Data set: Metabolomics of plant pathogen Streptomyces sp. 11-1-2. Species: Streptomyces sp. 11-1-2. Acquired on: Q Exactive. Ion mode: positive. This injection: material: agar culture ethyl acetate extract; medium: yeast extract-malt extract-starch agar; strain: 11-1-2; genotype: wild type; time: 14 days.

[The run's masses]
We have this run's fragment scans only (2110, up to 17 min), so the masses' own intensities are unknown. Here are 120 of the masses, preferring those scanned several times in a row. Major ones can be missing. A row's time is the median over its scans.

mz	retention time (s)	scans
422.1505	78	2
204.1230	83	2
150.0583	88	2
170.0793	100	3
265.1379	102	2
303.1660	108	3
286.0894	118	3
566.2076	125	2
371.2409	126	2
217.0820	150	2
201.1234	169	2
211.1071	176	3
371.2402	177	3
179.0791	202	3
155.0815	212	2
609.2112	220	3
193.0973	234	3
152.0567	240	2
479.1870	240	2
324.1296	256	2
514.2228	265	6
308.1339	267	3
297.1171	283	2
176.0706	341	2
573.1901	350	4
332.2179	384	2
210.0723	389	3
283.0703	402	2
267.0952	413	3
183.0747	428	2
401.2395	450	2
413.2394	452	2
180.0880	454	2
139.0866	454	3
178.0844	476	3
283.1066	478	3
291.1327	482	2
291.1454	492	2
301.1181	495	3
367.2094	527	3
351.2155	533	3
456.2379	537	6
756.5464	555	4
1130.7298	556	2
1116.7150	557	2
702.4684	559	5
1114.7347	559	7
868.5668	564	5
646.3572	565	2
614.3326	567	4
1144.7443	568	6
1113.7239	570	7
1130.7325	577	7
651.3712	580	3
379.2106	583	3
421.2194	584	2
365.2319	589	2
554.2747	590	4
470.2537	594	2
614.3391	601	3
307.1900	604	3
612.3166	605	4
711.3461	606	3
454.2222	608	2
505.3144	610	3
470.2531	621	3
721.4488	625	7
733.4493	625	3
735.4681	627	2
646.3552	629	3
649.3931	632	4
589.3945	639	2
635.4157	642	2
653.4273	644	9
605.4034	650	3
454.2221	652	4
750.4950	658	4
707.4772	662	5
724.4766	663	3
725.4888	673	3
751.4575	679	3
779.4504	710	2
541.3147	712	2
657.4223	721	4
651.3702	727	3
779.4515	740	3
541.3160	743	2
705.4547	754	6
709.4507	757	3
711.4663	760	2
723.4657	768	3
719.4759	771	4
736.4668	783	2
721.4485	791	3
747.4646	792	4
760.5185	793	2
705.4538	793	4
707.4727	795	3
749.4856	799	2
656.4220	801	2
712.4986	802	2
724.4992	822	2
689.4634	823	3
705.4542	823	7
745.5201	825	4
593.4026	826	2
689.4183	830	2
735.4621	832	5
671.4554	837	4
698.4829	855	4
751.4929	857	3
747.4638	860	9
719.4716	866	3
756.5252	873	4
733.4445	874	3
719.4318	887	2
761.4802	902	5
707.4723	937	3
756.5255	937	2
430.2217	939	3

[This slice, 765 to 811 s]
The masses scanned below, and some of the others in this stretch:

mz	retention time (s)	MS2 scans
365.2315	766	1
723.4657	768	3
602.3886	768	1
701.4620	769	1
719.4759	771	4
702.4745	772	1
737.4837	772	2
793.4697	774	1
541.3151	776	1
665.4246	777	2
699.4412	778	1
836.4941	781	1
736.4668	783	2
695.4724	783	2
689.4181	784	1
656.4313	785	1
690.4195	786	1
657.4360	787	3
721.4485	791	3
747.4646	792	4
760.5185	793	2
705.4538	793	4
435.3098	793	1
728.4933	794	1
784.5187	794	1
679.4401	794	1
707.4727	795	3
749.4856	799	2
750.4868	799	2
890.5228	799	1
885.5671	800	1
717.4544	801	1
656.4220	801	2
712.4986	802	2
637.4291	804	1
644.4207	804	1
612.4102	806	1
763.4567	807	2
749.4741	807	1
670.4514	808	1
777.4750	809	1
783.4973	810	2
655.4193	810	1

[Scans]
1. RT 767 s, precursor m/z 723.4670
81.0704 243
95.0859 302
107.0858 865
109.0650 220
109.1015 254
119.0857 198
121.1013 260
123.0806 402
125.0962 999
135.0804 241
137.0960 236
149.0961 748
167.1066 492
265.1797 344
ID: Best ion formula, uncertain: C40H67O11+.
Annotated peaks:
- 81.0704 = C6H9+
- 95.0859 = C7H11+
- 107.0858 = C8H11+
- 109.0650 = C7H9O+
- 109.1015 = C8H13+
- 119.0857 = C9H11+
- 121.1013 = C9H13+
- 123.0806 = C8H11O+
- 125.0962 = C8H13O+
- 135.0804 = C9H11O+
- 137.0960 = C9H13O+
- 149.0961 = C10H13O+
- 167.1066 = C10H15O2+
- 265.1797 = C16H25O3+

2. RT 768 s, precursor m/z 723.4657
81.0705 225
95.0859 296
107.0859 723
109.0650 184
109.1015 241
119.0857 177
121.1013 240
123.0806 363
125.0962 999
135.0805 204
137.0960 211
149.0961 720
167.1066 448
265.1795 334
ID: Best ion formula, uncertain: C40H67O11+.
Annotated peaks:
- 81.0705 = C6H9+
- 95.0859 = C7H11+
- 107.0859 = C8H11+
- 109.0650 = C7H9O+
- 109.1015 = C8H13+
- 119.0857 = C9H11+
- 121.1013 = C9H13+
- 123.0806 = C8H11O+
- 125.0962 = C8H13O+
- 135.0805 = C9H11O+
- 137.0960 = C9H13O+
- 149.0961 = C10H13O+
- 167.1066 = C10H15O2+
- 265.1795 = C16H25O3+

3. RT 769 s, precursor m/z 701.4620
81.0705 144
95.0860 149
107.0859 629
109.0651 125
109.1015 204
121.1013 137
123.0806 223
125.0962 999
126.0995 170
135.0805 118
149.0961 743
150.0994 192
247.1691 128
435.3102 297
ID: Ion formula C41H65O9+; adduct and structure open.
Annotated peaks:
- 81.0705 = C6H9+
- 95.0860 = C7H11+
- 107.0859 = C8H11+
- 109.0651 = C7H9O+
- 109.1015 = C8H13+
- 121.1013 = C9H13+
- 123.0806 = C8H11O+
- 125.0962 = C8H13O+
- 135.0805 = C9H11O+
- 149.0961 = C10H13O+
- 247.1691 = C16H23O2+
- 435.3102 = C26H43O5+

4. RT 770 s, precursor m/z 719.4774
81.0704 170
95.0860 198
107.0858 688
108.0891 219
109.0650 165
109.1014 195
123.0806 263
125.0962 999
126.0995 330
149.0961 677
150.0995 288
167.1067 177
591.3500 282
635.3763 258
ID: Small ions: 149.0961 C10H13O+, 125.0962 C8H13O+, 123.0806 C8H11O+, 109.1014 C8H13+, 109.0650 C7H9O+, 107.0858 C8H11+, 95.0860 C7H11+, 81.0704 C6H9+. Ranked ion formulas (unconfirmed): C34H71O15+, score 0.10.

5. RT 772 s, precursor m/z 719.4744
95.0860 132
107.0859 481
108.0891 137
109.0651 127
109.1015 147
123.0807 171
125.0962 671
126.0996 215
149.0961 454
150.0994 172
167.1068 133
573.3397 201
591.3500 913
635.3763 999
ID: Small ions: 149.0961 C10H13O+, 125.0962 C8H13O+, 123.0807 C8H11O+, 109.1015 C8H13+, 109.0651 C7H9O+, 107.0859 C8H11+, 95.0860 C7H11+.

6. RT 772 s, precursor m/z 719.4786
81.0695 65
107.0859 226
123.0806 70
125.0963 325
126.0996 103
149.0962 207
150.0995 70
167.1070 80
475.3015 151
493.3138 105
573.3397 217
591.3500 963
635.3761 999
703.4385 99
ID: Small ions: 167.1070 C10H15O2+, 149.0962 C10H13O+, 125.0963 C8H13O+, 123.0806 C8H11O+, 107.0859 C8H11+.

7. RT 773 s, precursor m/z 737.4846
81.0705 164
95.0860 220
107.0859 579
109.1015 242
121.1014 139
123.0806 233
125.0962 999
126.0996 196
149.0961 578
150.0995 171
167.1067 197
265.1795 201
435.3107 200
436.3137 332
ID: Small ions: 149.0961 C10H13O+, 125.0962 C8H13O+, 123.0806 C8H11O+, 121.1014 C9H13+, 109.1015 C8H13+, 107.0859 C8H11+, 95.0860 C7H11+, 81.0705 C6H9+. Ranked ion formulas (unconfirmed): C41H69O11+, score 0.18.

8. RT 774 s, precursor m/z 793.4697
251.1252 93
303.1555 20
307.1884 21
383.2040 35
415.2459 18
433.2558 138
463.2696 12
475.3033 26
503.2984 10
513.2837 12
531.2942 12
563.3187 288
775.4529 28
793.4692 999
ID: Likely formula C41H70O13 ([M+Na]+, ion C41H70NaO13+).
Annotated peaks:
- 251.1252 = C12H20NaO4+
- 307.1884 = C16H28NaO4+
- 383.2040 = C18H32NaO7+
- 415.2459 = C23H36NaO5+
- 433.2558 = C23H38NaO6+
- 463.2696 = C26H39O7+
- 475.3033 = C26H44NaO6+
- 513.2837 = C28H42NaO7+
- 531.2942 = C28H44NaO8+
- 563.3187 = C29H48NaO9+
- 793.4692 = C41H70NaO13+ precursor

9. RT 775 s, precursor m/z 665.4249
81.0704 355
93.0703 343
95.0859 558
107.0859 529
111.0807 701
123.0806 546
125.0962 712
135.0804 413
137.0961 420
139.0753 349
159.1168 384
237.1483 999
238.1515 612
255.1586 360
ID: Best ion formula, uncertain: C37H61O10+.
Annotated peaks:
- 81.0704 = C6H9+
- 93.0703 = C7H9+
- 95.0859 = C7H11+
- 107.0859 = C8H11+
- 111.0807 = C7H11O+
- 123.0806 = C8H11O+
- 125.0962 = C8H13O+
- 135.0804 = C9H11O+
- 137.0961 = C9H13O+
- 139.0753 = C8H11O2+
- 159.1168 = C12H15+
- 237.1483 = C14H21O3+
- 255.1586 = C14H23O4+

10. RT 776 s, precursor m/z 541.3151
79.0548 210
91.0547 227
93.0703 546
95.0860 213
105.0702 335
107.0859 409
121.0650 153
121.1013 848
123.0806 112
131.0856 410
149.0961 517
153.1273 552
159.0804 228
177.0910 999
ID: Best ion formula, uncertain: C32H45O7+.
Annotated peaks:
- 79.0548 = C6H7+
- 91.0547 = C7H7+
- 93.0703 = C7H9+
- 95.0860 = C7H11+
- 105.0702 = C8H9+
- 107.0859 = C8H11+
- 121.0650 = C8H9O+
- 121.1013 = C9H13+
- 123.0806 = C8H11O+
- 131.0856 = C10H11+
- 149.0961 = C10H13O+
- 153.1273 = C10H17O+
- 159.0804 = C11H11O+
- 177.0910 = C11H13O2+

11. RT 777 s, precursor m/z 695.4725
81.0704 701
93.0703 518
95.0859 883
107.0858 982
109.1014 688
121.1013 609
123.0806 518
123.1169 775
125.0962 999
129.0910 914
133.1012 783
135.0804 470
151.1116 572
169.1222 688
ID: Best ion formula, uncertain: C39H67O10+.
Annotated peaks:
- 81.0704 = C6H9+
- 93.0703 = C7H9+
- 95.0859 = C7H11+
- 107.0858 = C8H11+
- 109.1014 = C8H13+
- 121.1013 = C9H13+
- 123.0806 = C8H11O+
- 123.1169 = C9H15+
- 125.0962 = C8H13O+
- 129.0910 = C7H13O2+
- 133.1012 = C10H13+
- 135.0804 = C9H11O+
- 151.1116 = C10H15O+
- 169.1222 = C10H17O2+
Chance of each structure for C39H66O10 [M+H]+:
- CC1CC(C)C(O)(CO)OC1C1CC(C)C(C2(C)CCC(C3(C)CC(C)C4(OC(CC5CCC(C)C(C(C)C(=O)O)O5)CCC4C)O3)O2)O1, p=0.04
- COC1CC(CC2CCC(C)C(C(C)C(=O)O)O2)OC2(OC(C)(C3CCC(C)(C4OC(C5OC(O)C(C)CC5C)CC4C)O3)CC2C)C1C, p=0.04
- CC(=CC(C)C(=O)O)CCC(O)CC1CC(O)C(C)C2(O1)OC(C)(C1CCC(C)(C3OC(C4OC(CO)C(C)CC4C)CC3C)O1)CC2C, p=0.04
- something else, p=0.88

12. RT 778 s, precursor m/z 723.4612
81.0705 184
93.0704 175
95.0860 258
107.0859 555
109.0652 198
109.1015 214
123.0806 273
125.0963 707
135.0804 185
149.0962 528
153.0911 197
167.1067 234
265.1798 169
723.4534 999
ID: Ranked ion formulas (unconfirmed): C47H63O6+, score 0.80. If right, neutral C47H62O6, [M+H]+. Assuming C47H63O6+: fragment formulas: 265.1798 C16H25O3+, 167.1067 C10H15O2+, 153.0911 C9H13O2+, 149.0962 C10H13O+, 135.0804 C9H11O+, 125.0963 C8H13O+, 123.0806 C8H11O+, 109.1015 C8H13+, 109.0652 C7H9O+, 107.0859 C8H11+, 95.0860 C7H11+, 93.0704 C7H9+, 81.0705 C6H9+.

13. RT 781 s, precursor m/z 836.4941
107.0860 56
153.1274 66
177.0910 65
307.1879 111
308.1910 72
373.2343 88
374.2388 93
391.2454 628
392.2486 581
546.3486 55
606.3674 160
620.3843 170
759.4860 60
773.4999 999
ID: Small ions: 153.1274 C10H17O+, 107.0860 C8H11+.

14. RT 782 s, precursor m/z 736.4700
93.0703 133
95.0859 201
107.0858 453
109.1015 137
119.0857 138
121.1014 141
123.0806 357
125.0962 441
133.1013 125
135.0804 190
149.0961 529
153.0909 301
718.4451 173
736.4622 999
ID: Small ions: 149.0961 C10H13O+, 135.0804 C9H11O+, 133.1013 C10H13+, 125.0962 C8H13O+, 123.0806 C8H11O+, 121.1014 C9H13+, 119.0857 C9H11+, 109.1015 C8H13+, 107.0858 C8H11+, 95.0859 C7H11+, 93.0703 C7H9+. Ranked ion formulas (unconfirmed): C33H70NO16+, score 0.09.

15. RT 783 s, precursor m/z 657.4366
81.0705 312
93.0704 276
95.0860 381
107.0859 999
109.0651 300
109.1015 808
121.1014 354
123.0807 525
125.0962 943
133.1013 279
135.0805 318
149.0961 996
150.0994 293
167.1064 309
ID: Tentatively C=CC=CCCC1OC2CCC3(C)OC4C(O)CC5(C)OC(CCC=C(C)C(C)=CC=O)C(C)CC5OC4CC3OC2CCC1(C)O or a related isomer (C39H60O8, [M+H]+).
Annotated peaks:
- 81.0705 = C6H9+
- 93.0704 = C7H9+
- 95.0860 = C7H11+
- 107.0859 = C8H11+
- 109.0651 = C7H9O+
- 109.1015 = C8H13+
- 121.1014 = C9H13+
- 123.0807 = C8H11O+
- 125.0962 = C8H13O+
- 133.1013 = C10H13+
- 135.0805 = C9H11O+
- 149.0961 = C10H13O+
- 167.1064 = C10H15O2+
Chance of each structure for C39H60O8 [M+H]+:
- C=CC=CCCC1OC2CCC3(C)OC4C(O)CC5(C)OC(CCC=C(C)C(C)=CC=O)C(C)CC5OC4CC3OC2CCC1(C)O, p=0.21
- C=CC=CCCC1CC(C)(O)CC2OC3CC4OC5CC(C)C(CCC=C(C)C(C)=CC=O)OC5(C)CC(O)C4OC3(C)CCC2O1, p=0.10
- something else, p=0.69

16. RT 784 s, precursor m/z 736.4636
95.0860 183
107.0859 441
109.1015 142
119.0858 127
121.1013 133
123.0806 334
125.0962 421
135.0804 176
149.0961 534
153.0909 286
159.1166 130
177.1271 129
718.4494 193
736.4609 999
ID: Best ion formula, uncertain: C40H66NO11+.
Annotated peaks:
- 95.0860 = C7H11+
- 107.0859 = C8H11+
- 109.1015 = C8H13+
- 119.0858 = C9H11+
- 121.1013 = C9H13+
- 123.0806 = C8H11O+
- 125.0962 = C8H13O+
- 135.0804 = C9H11O+
- 149.0961 = C10H13O+
- 153.0909 = C9H13O2+
- 159.1166 = C12H15+
- 177.1271 = C12H17O+
- 736.4609 = C40H66NO11+ precursor

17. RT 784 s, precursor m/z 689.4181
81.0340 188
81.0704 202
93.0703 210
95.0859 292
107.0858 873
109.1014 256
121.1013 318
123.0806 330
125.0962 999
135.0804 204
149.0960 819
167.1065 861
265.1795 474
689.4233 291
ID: Small ions: 149.0960 C10H13O+, 135.0804 C9H11O+, 125.0962 C8H13O+, 123.0806 C8H11O+, 121.1013 C9H13+, 109.1014 C8H13+, 107.0858 C8H11+, 95.0859 C7H11+, 93.0703 C7H9+, 81.0704 C6H9+, 81.0340 C5H5O+. Ranked ion formulas (unconfirmed): C39H62O8P+, score 0.42.

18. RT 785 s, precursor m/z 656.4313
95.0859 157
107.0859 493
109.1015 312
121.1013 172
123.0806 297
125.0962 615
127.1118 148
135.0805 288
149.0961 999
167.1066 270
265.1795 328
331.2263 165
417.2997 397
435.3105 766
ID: Ranked ion formulas (unconfirmed): C42H58NO5+, score 0.62. Assuming C42H58NO5+: fragments: 435.3105 C26H43O5+, 417.2997 C26H41O4+, 265.1795 C16H25O3+, 167.1066 C10H15O2+, 149.0961 C10H13O+, 135.0805 C9H11O+, 127.1118 C8H15O+, 125.0962 C8H13O+, 123.0806 C8H11O+, 121.1013 C9H13+, 109.1015 C8H13+, 107.0859 C8H11+, 95.0859 C7H11+.

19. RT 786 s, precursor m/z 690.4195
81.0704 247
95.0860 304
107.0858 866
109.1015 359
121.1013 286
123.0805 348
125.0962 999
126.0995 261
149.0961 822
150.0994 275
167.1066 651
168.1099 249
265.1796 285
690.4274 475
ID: Small ions: 149.0961 C10H13O+, 125.0962 C8H13O+, 123.0805 C8H11O+, 121.1013 C9H13+, 109.1015 C8H13+, 107.0858 C8H11+, 95.0860 C7H11+, 81.0704 C6H9+.

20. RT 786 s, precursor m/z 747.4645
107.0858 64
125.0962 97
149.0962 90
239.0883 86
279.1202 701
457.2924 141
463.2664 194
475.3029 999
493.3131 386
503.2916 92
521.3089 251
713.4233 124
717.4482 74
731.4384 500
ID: [M+Na]+ of C40H68O11; probably Nigericin, COC1CC(CC2CCC(C)C(C(C)C(=O)O)O2)OC2(OC(C)(C3CCC(C)(C4OC(C5OC(O)(CO)C(C)CC5C)CC4C)O3)CC2C)C1C or a near isomer.
Annotated peaks:
- 107.0858 = C8H11+
- 125.0962 = C8H13O+
- 149.0962 = C10H13O+
- 279.1202 = C13H20NaO5+
- 457.2924 = C26H42NaO5+
- 463.2664 = C24H40NaO7+
- 475.3029 = C26H44NaO6+
- 493.3131 = C26H46NaO7+
- 521.3089 = C27H46NaO8+

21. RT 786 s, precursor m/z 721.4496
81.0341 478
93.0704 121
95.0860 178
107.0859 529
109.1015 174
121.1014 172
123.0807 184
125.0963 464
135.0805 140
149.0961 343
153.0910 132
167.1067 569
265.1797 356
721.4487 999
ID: Ranked ion formulas (unconfirmed): C33H70O14P+, score 0.55; C38H66NaO11+, score 0.17. If right, neutral C33H69O14P, [M+H]+. Assuming C33H70O14P+: fragment formulas: 265.1797 C16H25O3+, 167.1067 C10H15O2+, 153.0910 C9H13O2+, 149.0961 C10H13O+, 135.0805 C9H11O+, 125.0963 C8H13O+, 123.0807 C8H11O+, 121.1014 C9H13+, 109.1015 C8H13+, 107.0859 C8H11+, 95.0860 C7H11+, 93.0704 C7H9+, 81.0341 C5H5O+. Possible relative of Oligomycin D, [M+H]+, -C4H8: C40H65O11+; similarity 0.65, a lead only.

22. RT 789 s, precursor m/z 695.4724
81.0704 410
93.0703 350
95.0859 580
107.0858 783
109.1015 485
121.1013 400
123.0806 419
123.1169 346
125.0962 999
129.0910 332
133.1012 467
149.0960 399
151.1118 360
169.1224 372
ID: Best ion formula, uncertain: C39H67O10+.
Annotated peaks:
- 81.0704 = C6H9+
- 93.0703 = C7H9+
- 95.0859 = C7H11+
- 107.0858 = C8H11+
- 109.1015 = C8H13+
- 121.1013 = C9H13+
- 123.0806 = C8H11O+
- 123.1169 = C9H15+
- 125.0962 = C8H13O+
- 129.0910 = C7H13O2+
- 133.1012 = C10H13+
- 149.0960 = C10H13O+
- 151.1118 = C10H15O+
- 169.1224 = C10H17O2+
Chance of each structure for C39H66O10 [M+H]+:
- CC1CC(C)C(O)(CO)OC1C1CC(C)C(C2(C)CCC(C3(C)CC(C)C4(OC(CC5CCC(C)C(C(C)C(=O)O)O5)CCC4C)O3)O2)O1, p=0.04
- COC1CC(CC2CCC(C)C(C(C)C(=O)O)O2)OC2(OC(C)(C3CCC(C)(C4OC(C5OC(O)C(C)CC5C)CC4C)O3)CC2C)C1C, p=0.04
- CC(=CC(C)C(=O)O)CCC(O)CC1CC(O)C(C)C2(O1)OC(C)(C1CCC(C)(C3OC(C4OC(CO)C(C)CC4C)CC3C)O1)CC2C, p=0.04
- something else, p=0.88

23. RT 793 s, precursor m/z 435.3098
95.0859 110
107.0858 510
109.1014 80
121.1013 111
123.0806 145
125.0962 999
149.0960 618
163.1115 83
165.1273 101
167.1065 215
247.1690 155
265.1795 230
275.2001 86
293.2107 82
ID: Ion formula C26H43O5+; adduct and structure open.
Annotated peaks:
- 95.0859 = C7H11+
- 107.0858 = C8H11+
- 109.1014 = C8H13+
- 121.1013 = C9H13+
- 123.0806 = C8H11O+
- 125.0962 = C8H13O+
- 149.0960 = C10H13O+
- 163.1115 = C11H15O+
- 165.1273 = C11H17O+
- 167.1065 = C10H15O2+
- 247.1690 = C16H23O2+ (C10H20O3 lost)
- 265.1795 = C16H25O3+ (C10H18O2 lost)
- 275.2001 = C18H27O2+ (C8H16O3 lost)
- 293.2107 = C18H29O3+ (C8H14O2 lost)

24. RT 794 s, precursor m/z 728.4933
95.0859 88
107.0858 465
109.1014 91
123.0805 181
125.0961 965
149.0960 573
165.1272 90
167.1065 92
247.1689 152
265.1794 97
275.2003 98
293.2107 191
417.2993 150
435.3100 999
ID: Likely formula C39H66O11 ([M+NH4]+, ion C39H70NO11+).
Annotated peaks:
- 95.0859 = C7H11+
- 107.0858 = C8H11+
- 109.1014 = C8H13+
- 123.0805 = C8H11O+
- 125.0961 = C8H13O+
- 149.0960 = C10H13O+
- 165.1272 = C11H17O+
- 167.1065 = C10H15O2+
- 247.1689 = C16H23O2+
- 265.1794 = C16H25O3+
- 275.2003 = C18H27O2+
- 293.2107 = C18H29O3+
- 435.3100 = C26H43O5+
Chance of each structure for C39H66O11 [M+NH4]+:
- O-Demethylabierixin, CC(=CC(C)C(=O)O)CCC(O)CC1CC(O)C(C)C2(O1)OC(C)(C1CCC(C)(C3OC(C4OC(O)(CO)C(C)CC4C)CC3C)O1)CC2C, p=0.07
- CC1CC(C)C(O)(CO)OC1C1CC(C)C(C2(C)CCC(C3(C)CC(C)C4(OC(CC5CCC(C)C(C(C)C(=O)O)O5)CC(O)C4C)O3)O2)O1 (in silico), p=0.04
- C=CCOC(=O)C(C)C(OC)C(C)C1OC2(CCC(C)(C3CCC(CC)(C4OC(C5OC(O)(CO)C(C)CC5C)CC4C)O3)O2)CC(O)C1C, p=0.03
- something else, p=0.86

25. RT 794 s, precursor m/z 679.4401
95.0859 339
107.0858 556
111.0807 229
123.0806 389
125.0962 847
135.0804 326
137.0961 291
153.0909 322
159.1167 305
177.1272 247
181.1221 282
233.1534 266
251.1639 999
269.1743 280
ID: Small ions: 159.1167 C12H15+, 137.0961 C9H13O+, 135.0804 C9H11O+, 125.0962 C8H13O+, 123.0806 C8H11O+, 111.0807 C7H11O+, 107.0858 C8H11+, 95.0859 C7H11+.

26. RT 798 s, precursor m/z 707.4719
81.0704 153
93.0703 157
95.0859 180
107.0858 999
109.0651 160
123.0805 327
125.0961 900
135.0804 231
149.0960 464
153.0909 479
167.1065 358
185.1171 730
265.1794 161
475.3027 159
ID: Likely formula C40H66O10 ([M+H]+, ion C40H67O10+).
Annotated peaks:
- 81.0704 = C6H9+
- 93.0703 = C7H9+
- 95.0859 = C7H11+
- 107.0858 = C8H11+
- 109.0651 = C7H9O+
- 123.0805 = C8H11O+
- 125.0961 = C8H13O+
- 135.0804 = C9H11O+
- 149.0960 = C10H13O+
- 153.0909 = C9H13O2+
- 167.1065 = C10H15O2+
- 185.1171 = C10H17O3+
- 265.1794 = C16H25O3+
Chance of each structure:
- Nigericin, COC1CC(CC2CCC(C)C(C(C)C(=O)O)O2)OC2(OC(C)(C3CCC(C)(C4OC(C5OC(O)(CO)C(C)CC5C)CC4C)O3)CC2C)C1C as [M+H-H2O]+, p=0.16
- COC1CC(CC2CCC(C)C(C(C)C(=O)O)O2)OC2(OC(C)(C3CCC(C)(C4OC(C5OC(C=O)C(C)CC5C)CC4C)O3)CC2C)C1C as [M+H]+, p=0.05
- COC(=O)C(C)C1OC(CC2CC(O)C(C)C3(O2)OC(C)(C2CCC(C)(C4OC(C5OC(C=O)C(C)CC5C)CC4C)O2)CC3C)CCC1C as [M+H]+ (in silico), p=0.04
- something else, p=0.75

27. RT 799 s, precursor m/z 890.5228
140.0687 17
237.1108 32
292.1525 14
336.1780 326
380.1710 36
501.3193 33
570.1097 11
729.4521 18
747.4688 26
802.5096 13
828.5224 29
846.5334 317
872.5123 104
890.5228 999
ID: Losses from the precursor: H2O to 872.5123, CO2 to 846.5334.

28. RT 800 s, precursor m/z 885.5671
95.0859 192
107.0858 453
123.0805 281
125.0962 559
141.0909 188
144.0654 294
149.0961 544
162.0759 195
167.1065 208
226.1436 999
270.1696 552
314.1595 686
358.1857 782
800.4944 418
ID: Small ions: 149.0961 C10H13O+, 144.0654 C6H10NO3+, 141.0909 C8H13O2+, 125.0962 C8H13O+, 123.0805 C8H11O+, 107.0858 C8H11+, 95.0859 C7H11+.

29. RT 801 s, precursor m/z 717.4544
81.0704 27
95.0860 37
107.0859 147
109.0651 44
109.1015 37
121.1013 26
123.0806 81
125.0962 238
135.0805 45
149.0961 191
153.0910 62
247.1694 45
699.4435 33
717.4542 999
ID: Likely formula C39H66O10 ([M+Na]+, ion C39H66NaO10+). Another ion of the same compound would help confirm this.
Annotated peaks:
- 81.0704 = C6H9+
- 95.0860 = C7H11+
- 107.0859 = C8H11+
- 109.0651 = C7H9O+
- 109.1015 = C8H13+
- 121.1013 = C9H13+
- 123.0806 = C8H11O+
- 125.0962 = C8H13O+
- 135.0805 = C9H11O+
- 149.0961 = C10H13O+
- 153.0910 = C9H13O2+
- 247.1694 = C16H23O2+
- 699.4435 = C39H64NaO9+ (H2O lost)
- 717.4542 = C39H66NaO10+ precursor

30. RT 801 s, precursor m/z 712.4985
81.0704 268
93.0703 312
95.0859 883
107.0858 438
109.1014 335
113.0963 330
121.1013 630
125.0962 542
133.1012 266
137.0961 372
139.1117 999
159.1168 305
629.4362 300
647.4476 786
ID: Elutes with scan 29, and the two masses fit one molecule, C39H66O10, as [M+Na]+ there and [M+NH4]+ here. Tentatively CC1CC(C)C(O)(CO)OC1C1CC(C)C(C2(C)CCC(C3(C)CC(C)C4(OC(CC5CCC(C)C(C(C)C(=O)O)O5)CCC4C)O3)O2)O1 or a related isomer (C39H66O10, [M+NH4]+).
Annotated peaks:
- 81.0704 = C6H9+
- 93.0703 = C7H9+
- 95.0859 = C7H11+
- 107.0858 = C8H11+
- 109.1014 = C8H13+
- 113.0963 = C7H13O+
- 121.1013 = C9H13+
- 125.0962 = C8H13O+
- 133.1012 = C10H13+
- 137.0961 = C9H13O+
- 139.1117 = C9H15O+
- 159.1168 = C12H15+

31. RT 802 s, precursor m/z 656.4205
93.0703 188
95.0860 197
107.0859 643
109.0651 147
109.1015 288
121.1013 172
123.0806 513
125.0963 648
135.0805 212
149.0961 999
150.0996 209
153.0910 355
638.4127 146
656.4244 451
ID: Ranked ion formulas (unconfirmed): C31H62NO13+, score 0.80; C44H54N3O2+, score 0.17. Assuming C31H62NO13+: fragment formulas: 638.4127 C31H60NO12+, 153.0910 C9H13O2+, 149.0961 C10H13O+, 135.0805 C9H11O+, 125.0963 C8H13O+, 123.0806 C8H11O+, 121.1013 C9H13+, 109.1015 C8H13+, 109.0651 C7H9O+, 107.0859 C8H11+, 95.0860 C7H11+, 93.0703 C7H9+.

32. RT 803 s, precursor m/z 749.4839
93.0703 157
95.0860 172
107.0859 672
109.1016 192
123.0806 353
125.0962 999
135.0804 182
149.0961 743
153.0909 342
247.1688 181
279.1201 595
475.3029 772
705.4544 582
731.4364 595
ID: Ion formula C42H69O11+; adduct and structure open.
Annotated peaks:
- 93.0703 = C7H9+
- 95.0860 = C7H11+
- 107.0859 = C8H11+
- 109.1016 = C8H13+
- 123.0806 = C8H11O+
- 125.0962 = C8H13O+
- 135.0804 = C9H11O+
- 149.0961 = C10H13O+
- 153.0909 = C9H13O2+
- 247.1688 = C16H23O2+

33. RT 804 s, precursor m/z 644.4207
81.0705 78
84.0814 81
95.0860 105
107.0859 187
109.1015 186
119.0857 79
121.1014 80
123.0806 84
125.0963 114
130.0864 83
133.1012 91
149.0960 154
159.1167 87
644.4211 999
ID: Ranked ion formulas (unconfirmed): C30H62NO13+, score 0.79; C43H54N3O2+, score 0.19. Assuming C30H62NO13+: fragment formulas: 159.1167 C12H15+, 149.0960 C10H13O+, 133.1012 C10H13+, 130.0864 C6H12NO2+, 125.0963 C8H13O+, 123.0806 C8H11O+, 121.1014 C9H13+, 119.0857 C9H11+, 109.1015 C8H13+, 107.0859 C8H11+, 95.0860 C7H11+, 84.0814 C5H10N+, 81.0705 C6H9+.

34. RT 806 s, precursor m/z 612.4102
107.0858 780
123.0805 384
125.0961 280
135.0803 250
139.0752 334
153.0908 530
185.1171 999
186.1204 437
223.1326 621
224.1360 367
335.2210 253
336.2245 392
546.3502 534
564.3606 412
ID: Likely formula C33H54O9 ([M+NH4]+, ion C33H58NO9+).
Annotated peaks:
- 107.0858 = C8H11+
- 123.0805 = C8H11O+
- 125.0961 = C8H13O+
- 135.0803 = C9H11O+
- 139.0752 = C8H11O2+
- 153.0908 = C9H13O2+
- 185.1171 = C10H17O3+
- 223.1326 = C13H19O3+

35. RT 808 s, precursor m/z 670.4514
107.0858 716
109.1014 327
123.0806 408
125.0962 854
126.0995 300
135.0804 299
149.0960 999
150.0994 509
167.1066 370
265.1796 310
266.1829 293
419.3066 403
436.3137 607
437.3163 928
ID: Ion formula C36H64NO10+; adduct and structure open.
Annotated peaks:
- 107.0858 = C8H11+
- 109.1014 = C8H13+
- 123.0806 = C8H11O+
- 125.0962 = C8H13O+
- 135.0804 = C9H11O+
- 149.0960 = C10H13O+
- 167.1066 = C10H15O2+
- 265.1796 = C16H25O3+

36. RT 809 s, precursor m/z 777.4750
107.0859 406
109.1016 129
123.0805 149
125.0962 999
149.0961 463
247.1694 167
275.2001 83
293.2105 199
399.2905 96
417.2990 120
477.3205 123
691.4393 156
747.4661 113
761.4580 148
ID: Losses from the precursor: CH2O to 747.4661. Small ions: 149.0961 C10H13O+, 125.0962 C8H13O+, 123.0805 C8H11O+, 109.1016 C8H13+, 107.0859 C8H11+.

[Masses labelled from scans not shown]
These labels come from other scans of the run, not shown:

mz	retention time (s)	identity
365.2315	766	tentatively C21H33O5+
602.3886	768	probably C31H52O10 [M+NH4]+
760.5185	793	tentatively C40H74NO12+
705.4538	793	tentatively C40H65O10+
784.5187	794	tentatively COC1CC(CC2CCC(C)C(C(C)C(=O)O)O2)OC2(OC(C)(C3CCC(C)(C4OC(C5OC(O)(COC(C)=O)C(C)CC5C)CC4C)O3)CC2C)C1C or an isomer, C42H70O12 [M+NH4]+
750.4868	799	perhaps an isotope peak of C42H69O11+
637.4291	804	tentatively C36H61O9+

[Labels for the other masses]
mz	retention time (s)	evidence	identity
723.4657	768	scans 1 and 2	tentatively C40H67O11+
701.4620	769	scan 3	C41H65O9+
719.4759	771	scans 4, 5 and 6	unknown
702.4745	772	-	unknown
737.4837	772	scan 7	unknown
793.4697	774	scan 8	probably C41H70O13 [M+Na]+
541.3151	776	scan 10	tentatively C32H45O7+
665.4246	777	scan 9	tentatively C37H61O10+
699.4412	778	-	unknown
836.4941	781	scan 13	unknown
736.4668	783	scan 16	tentatively C40H66NO11+
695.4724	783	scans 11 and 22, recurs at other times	tentatively C39H67O10+ (perhaps background, or a peak's tail)
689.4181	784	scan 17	unknown
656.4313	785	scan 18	unknown
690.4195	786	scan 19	unknown
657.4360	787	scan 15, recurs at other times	tentatively C=CC=CCCC1OC2CCC3(C)OC4C(O)CC5(C)OC(CCC=C(C)C(C)=CC=O)C(C)CC5OC4CC3OC2CCC1(C)O or an isomer, C39H60O8 [M+H]+ (perhaps background, or a peak's tail)
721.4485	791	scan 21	unknown
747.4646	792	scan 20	likely Nigericin or an isomer, C40H68O11 [M+Na]+
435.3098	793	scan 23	C26H43O5+
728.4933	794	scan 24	probably C39H66O11 [M+NH4]+
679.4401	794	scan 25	unknown
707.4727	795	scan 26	probably C40H66O10 [M+H]+
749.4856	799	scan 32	C42H69O11+
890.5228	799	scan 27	unknown
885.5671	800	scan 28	unknown
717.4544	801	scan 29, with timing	probably [M+Na]+ of the molecule that gives 712.4986 (C39H66O10)
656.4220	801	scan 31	unknown
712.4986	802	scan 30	tentatively CC1CC(C)C(O)(CO)OC1C1CC(C)C(C2(C)CCC(C3(C)CC(C)C4(OC(CC5CCC(C)C(C(C)C(=O)O)O5)CCC4C)O3)O2)O1 or an isomer, C39H66O10 [M+NH4]+
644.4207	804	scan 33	unknown
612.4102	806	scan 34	probably C33H54O9 [M+NH4]+
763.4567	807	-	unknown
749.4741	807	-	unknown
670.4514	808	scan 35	C36H64NO10+
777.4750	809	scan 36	unknown
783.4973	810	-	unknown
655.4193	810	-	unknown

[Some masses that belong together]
- At 802 s, 2 masses probably come from one molecule, tentatively CC1CC(C)C(O)(CO)OC1C1CC(C)C(C2(C)CCC(C3(C)CC(C)C4(OC(CC5CCC(C)C(C(C)C(=O)O)O5)CCC4C)O3)O2)O1 or an isomer (C39H66O10): 712.4986 [M+NH4]+ and 717.4544 [M+Na]+.